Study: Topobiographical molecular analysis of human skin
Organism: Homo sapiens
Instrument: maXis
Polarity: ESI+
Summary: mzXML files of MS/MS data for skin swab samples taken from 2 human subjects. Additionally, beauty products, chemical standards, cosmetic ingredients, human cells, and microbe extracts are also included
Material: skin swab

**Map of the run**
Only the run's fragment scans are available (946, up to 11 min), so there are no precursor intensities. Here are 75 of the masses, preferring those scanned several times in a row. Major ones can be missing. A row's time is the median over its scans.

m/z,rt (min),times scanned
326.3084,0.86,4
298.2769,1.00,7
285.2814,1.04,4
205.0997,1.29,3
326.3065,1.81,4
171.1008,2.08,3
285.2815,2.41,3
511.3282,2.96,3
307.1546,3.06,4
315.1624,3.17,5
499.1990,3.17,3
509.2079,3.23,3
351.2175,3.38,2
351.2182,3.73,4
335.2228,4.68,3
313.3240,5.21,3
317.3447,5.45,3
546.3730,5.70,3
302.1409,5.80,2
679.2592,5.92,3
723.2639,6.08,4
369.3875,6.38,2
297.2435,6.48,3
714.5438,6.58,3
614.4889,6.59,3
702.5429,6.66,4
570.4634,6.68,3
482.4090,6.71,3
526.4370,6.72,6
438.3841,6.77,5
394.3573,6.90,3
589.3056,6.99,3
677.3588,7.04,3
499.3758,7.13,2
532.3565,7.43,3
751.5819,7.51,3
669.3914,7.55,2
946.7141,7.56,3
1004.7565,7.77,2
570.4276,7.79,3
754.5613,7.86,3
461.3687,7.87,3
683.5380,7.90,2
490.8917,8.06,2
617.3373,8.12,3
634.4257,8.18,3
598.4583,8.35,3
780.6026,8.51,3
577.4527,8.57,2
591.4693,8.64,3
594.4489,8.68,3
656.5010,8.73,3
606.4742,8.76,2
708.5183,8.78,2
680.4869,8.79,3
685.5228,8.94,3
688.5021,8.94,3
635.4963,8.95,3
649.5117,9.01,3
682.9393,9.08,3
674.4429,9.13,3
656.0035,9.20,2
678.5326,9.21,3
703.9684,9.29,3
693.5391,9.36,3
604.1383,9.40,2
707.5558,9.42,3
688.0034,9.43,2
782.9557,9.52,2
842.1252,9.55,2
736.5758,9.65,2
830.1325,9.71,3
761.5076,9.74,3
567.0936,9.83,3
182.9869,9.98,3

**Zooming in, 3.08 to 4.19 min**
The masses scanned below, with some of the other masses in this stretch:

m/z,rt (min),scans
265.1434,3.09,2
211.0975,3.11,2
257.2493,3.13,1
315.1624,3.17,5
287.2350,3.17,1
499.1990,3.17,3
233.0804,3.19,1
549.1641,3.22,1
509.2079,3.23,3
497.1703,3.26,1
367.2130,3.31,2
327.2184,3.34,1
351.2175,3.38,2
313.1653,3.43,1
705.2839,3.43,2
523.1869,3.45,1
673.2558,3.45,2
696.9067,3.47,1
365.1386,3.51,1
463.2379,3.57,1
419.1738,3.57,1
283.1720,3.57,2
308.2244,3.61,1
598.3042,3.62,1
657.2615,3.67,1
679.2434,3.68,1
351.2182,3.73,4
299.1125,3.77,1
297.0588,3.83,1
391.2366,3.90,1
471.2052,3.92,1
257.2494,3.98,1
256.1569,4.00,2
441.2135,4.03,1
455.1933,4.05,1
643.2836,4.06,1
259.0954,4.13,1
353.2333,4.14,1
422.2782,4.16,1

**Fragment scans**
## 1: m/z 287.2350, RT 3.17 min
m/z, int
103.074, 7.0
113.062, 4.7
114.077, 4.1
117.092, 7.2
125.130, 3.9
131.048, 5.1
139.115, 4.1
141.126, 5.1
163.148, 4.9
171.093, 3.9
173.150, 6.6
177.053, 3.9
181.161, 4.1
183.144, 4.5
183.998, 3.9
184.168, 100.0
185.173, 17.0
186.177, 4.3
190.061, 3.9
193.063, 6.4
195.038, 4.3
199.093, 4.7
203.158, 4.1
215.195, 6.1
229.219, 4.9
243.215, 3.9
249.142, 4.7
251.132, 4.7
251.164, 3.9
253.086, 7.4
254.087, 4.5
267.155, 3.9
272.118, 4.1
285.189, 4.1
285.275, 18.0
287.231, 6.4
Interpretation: Ion formula probably C15H31N2O3+. (p = 0.72). Likely class: Carboxylic acids and derivatives. This scan alone may not settle the call.
Fragment ions:
287.231 C15H31N2O3+ precursor
184.168 C11H22NO+
163.148 C12H19+
141.126 C9H17O+
131.048 C9H7O+
103.074 C5H11O2+
Chance of each structure for C15H30N2O3 [M+H]+:
carboxymethyl-dimethyl-[3-(octanoylamino)propyl]azanium, CCCCCCCC(=O)NCCC[N+](C)(C)CC(=O)[O-], p=0.29
none of these, p=0.71

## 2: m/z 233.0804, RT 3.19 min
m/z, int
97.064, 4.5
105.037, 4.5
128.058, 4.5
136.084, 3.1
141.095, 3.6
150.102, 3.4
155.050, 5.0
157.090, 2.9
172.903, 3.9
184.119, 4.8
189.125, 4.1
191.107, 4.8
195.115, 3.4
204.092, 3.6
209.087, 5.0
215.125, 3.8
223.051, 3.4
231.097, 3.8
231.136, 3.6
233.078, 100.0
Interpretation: The ion is C11H14NaO4+. This ion alone may not settle the call.

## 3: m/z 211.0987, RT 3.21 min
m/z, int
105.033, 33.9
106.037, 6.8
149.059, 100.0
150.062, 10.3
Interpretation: [M+H]+ of C11H14O4, probably 2-(2-Hydroxyethoxy)ethyl benzoate, O=C(OCCOCCO)c1ccccc1. (p = 0.76). Likely class: Benzene and substituted derivatives.
Fragment ions:
149.059 C9H9O2+ loss of C2H6O2
105.033 C7H5O+ benzoyl
Chance of each structure for C11H14O4 [M+H]+:
2-(2-Hydroxyethoxy)ethyl benzoate, O=C(OCCOCCO)c1ccccc1, p=0.76
none of these, p=0.24

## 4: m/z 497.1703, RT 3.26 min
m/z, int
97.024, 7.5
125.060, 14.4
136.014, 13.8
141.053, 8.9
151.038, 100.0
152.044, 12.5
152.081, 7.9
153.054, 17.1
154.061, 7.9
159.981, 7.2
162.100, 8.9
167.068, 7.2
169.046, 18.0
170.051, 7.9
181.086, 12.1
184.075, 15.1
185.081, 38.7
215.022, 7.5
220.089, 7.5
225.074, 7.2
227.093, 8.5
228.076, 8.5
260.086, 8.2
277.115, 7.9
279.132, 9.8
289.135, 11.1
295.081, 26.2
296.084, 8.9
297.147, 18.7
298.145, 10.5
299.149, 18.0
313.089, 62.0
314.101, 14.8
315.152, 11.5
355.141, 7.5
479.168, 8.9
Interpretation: C23H29O12+; most likely C23H28O12 as [M+H]+. No structure assigned. (p = 0.71).
Fragment ions:
355.141 C17H23O8+
313.089 C14H17O8+
299.149 C15H23O6+
297.147 C19H21O3+
295.081 C14H15O7+
227.093 C11H15O5+
225.074 C11H13O5+
185.081 C9H13O4+
181.086 C10H13O3+
167.068 C9H11O3+
153.054 C8H9O3+
151.038 C8H7O3+
141.053 C7H9O3+
125.060 C7H9O2+
Chance of each structure for C23H28O12 [M+H]+:
COc1cc(C(=O)OCC2OC(Oc3cc(OC)c(OC)c(OC)c3)C(O)C(O)C2O)ccc1O, p=0.15
none of these, p=0.85

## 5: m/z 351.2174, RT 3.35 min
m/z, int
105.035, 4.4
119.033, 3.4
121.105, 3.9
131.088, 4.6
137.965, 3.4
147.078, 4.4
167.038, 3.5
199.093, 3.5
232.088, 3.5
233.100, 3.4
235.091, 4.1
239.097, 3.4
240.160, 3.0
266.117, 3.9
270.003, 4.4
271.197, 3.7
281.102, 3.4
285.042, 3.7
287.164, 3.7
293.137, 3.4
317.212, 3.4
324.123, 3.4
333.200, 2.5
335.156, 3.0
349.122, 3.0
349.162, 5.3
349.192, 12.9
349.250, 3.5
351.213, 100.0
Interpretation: Ion formula probably C20H31O5+. This scan alone may not settle the call.

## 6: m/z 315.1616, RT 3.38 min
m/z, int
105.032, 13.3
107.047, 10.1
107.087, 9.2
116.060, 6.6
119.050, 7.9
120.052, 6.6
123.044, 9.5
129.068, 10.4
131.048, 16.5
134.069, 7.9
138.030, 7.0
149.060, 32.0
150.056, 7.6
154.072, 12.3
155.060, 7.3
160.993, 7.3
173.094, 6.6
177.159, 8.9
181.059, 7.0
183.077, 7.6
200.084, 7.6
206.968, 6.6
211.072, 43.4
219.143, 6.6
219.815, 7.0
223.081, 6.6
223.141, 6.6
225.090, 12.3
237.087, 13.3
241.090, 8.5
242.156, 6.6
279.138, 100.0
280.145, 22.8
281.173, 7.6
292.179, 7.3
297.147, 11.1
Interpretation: Ion formula probably C19H23O4+. (p = 0.83).
Fragment ions:
297.147 C19H21O3+ loss of H2O
279.138 C19H19O2+ loss of 2 H2O
225.090 C15H13O2+ loss of C4H10O2
211.072 C14H11O2+
173.094 C12H13O+
149.060 C9H9O2+
131.048 C9H7O+
129.068 C10H9+
123.044 C7H7O2+
119.050 C8H7O+
107.087 C8H11+
107.047 C7H7O+
105.032 C7H5O+

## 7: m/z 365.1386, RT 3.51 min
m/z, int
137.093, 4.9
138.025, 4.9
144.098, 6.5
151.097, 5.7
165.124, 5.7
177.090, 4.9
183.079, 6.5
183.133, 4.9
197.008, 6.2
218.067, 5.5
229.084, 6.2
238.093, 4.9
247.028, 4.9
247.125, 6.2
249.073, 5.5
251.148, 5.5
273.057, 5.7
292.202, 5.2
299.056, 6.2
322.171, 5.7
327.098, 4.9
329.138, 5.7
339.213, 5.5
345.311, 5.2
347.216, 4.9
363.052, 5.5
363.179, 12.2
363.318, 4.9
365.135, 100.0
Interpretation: Ion formula probably C20H22NaO5+. This ion alone may not settle the call.

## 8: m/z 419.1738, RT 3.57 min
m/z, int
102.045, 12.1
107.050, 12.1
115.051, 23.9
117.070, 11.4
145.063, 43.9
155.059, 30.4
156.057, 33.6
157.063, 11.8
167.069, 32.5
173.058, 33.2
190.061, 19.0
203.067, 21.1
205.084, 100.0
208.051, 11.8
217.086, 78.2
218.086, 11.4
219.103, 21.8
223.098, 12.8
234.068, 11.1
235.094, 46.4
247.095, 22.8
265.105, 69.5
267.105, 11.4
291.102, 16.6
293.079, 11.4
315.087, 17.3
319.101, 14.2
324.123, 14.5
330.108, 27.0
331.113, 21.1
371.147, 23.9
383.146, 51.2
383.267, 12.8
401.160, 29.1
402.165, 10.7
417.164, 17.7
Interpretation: Reads as metal adduct ion. (p = 0.55)

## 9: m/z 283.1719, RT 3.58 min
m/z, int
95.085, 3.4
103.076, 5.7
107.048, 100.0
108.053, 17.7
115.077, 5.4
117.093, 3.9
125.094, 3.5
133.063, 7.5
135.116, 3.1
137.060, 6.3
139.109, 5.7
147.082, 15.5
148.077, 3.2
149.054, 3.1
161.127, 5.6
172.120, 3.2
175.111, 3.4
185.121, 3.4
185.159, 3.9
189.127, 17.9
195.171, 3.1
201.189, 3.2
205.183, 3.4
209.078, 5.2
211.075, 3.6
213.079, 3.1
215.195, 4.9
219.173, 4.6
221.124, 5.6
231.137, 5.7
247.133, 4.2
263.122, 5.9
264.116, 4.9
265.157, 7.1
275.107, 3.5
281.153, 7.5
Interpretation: Ion formula probably C19H23O2+. (p = 0.81).
Fragment ions:
265.157 C19H21O+ loss of H2O
231.137 C15H19O2+ loss of C4H4
189.127 C13H17O+ loss of C6H6O
137.060 C8H9O2+
133.063 C9H9O+
107.048 C7H7O+
103.076 C5H11O2+

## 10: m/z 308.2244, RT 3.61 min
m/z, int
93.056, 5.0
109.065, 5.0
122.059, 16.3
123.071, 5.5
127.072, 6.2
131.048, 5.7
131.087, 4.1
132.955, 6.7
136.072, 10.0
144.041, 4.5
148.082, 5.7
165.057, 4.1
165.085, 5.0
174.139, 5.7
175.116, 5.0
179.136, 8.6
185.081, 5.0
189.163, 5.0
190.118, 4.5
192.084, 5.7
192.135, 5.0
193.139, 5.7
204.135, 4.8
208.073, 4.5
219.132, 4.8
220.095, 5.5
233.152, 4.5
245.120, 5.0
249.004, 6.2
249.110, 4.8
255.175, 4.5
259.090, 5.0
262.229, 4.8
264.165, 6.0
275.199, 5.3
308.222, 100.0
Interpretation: Ion formula probably C18H30NO3+. This scan alone may not settle the call.

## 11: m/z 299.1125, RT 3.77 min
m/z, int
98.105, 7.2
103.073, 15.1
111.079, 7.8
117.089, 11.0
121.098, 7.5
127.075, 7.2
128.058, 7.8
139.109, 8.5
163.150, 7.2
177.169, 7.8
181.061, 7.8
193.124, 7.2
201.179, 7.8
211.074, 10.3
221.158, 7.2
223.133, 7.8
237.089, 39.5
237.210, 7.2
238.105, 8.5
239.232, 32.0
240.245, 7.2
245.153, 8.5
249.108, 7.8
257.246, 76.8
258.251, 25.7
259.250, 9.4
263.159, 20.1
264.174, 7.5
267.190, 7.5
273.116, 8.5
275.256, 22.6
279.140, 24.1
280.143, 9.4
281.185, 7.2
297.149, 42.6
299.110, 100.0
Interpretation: Ion formula probably C12H20NaO7+. This ion alone may not settle the call. Much of the strong signal is not assigned to this ion.

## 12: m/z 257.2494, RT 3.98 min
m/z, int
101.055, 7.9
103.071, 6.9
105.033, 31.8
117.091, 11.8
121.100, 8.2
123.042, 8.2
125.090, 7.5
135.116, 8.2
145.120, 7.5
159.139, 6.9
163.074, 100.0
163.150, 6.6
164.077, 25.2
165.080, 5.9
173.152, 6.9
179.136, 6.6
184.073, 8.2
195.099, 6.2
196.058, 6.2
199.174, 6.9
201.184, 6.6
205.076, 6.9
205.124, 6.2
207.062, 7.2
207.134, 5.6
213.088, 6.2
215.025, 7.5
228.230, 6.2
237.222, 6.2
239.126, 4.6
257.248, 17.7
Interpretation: Ion formula probably C16H33O2+. This scan alone may not settle the call. Much of the strong signal is not assigned to this ion.

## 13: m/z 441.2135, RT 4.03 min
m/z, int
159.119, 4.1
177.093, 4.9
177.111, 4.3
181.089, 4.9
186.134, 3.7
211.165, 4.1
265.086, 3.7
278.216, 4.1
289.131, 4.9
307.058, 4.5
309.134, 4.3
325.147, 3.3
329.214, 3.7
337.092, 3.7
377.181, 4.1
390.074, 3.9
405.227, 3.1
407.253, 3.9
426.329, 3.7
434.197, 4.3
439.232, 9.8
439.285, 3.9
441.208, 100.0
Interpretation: The ion is C20H34NaO9+. This ion alone may not settle the call.

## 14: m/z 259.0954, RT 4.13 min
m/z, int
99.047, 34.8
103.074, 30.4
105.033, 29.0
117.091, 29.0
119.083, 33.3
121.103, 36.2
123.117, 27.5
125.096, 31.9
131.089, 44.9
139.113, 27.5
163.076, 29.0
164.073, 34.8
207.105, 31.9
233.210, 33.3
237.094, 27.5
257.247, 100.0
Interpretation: Ion formula probably C13H16NaO4+. This ion alone may not settle the call.

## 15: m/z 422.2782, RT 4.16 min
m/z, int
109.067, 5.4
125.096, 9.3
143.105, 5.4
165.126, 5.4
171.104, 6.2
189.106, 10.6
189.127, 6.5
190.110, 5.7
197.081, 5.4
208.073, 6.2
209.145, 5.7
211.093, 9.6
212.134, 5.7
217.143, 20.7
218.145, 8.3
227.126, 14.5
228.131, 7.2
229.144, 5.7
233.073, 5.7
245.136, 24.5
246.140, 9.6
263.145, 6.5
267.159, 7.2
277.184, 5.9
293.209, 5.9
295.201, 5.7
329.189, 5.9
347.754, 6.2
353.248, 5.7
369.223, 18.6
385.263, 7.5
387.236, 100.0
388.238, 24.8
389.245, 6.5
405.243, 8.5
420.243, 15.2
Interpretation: Ion formula probably C20H40NO8+.
Fragment ions:
405.243 C20H37O8+ loss of NH3
387.236 C20H35O7+ loss of H2O + NH3
369.223 C20H33O6+ loss of 2 H2O + NH3
353.248 C17H37O7+ loss of C3H3NO
293.209 C18H29O3+
263.145 C12H23O6+
245.136 C12H21O5+
227.126 C12H19O4+
217.143 C11H21O4+
197.081 C10H13O4+
189.127 C13H17O+
165.126 C11H17O+
143.105 C8H15O2+
125.096 C8H13O+

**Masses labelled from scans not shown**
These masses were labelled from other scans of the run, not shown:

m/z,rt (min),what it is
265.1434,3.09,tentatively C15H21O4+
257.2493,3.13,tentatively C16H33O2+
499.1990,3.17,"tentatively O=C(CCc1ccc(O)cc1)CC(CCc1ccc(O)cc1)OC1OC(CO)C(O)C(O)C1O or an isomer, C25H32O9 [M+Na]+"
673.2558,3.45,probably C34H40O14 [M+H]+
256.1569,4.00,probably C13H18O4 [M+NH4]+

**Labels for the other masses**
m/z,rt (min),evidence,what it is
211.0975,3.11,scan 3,"likely 2-(2-Hydroxyethoxy)ethyl benzoate, C11H14O4 [M+H]+, usually a lab contaminant"
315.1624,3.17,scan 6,tentatively C19H23O4+
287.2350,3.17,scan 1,tentatively C15H31N2O3+
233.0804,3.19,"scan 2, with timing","probably [M+Na]+ of the molecule that gives 211.0975 (likely 2-(2-Hydroxyethoxy)ethyl benzoate), usually a lab contaminant"
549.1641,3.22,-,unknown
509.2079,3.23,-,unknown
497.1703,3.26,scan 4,probably C23H28O12 [M+H]+
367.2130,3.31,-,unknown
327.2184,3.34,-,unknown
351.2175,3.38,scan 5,tentatively C20H31O5+
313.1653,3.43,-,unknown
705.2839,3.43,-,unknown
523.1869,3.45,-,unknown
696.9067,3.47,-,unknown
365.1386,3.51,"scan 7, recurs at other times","tentatively C20H22NaO5+ (perhaps background, or a peak's tail)"
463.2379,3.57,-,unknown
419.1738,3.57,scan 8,probably a metal adduct ion
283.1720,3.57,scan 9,tentatively C19H23O2+
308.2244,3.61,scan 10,tentatively C18H30NO3+
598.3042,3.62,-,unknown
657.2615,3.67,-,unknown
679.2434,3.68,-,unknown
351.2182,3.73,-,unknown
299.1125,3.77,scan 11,tentatively C12H20NaO7+ (the spectrum may be mixed)
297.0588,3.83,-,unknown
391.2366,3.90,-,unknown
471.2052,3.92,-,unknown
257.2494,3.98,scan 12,tentatively C16H33O2+ (the spectrum may be mixed)
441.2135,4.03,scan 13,probably C20H34NaO9+
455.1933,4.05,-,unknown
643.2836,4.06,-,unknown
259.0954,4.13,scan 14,tentatively C13H16NaO4+
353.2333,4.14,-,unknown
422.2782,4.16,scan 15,tentatively C20H40NO8+

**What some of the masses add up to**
- At 3.11 min, 2 masses probably come from one molecule, likely 2-(2-Hydroxyethoxy)ethyl benzoate (C11H14O4), usually a lab contaminant: 211.0975 [M+H]+ and 233.0804 [M+Na]+.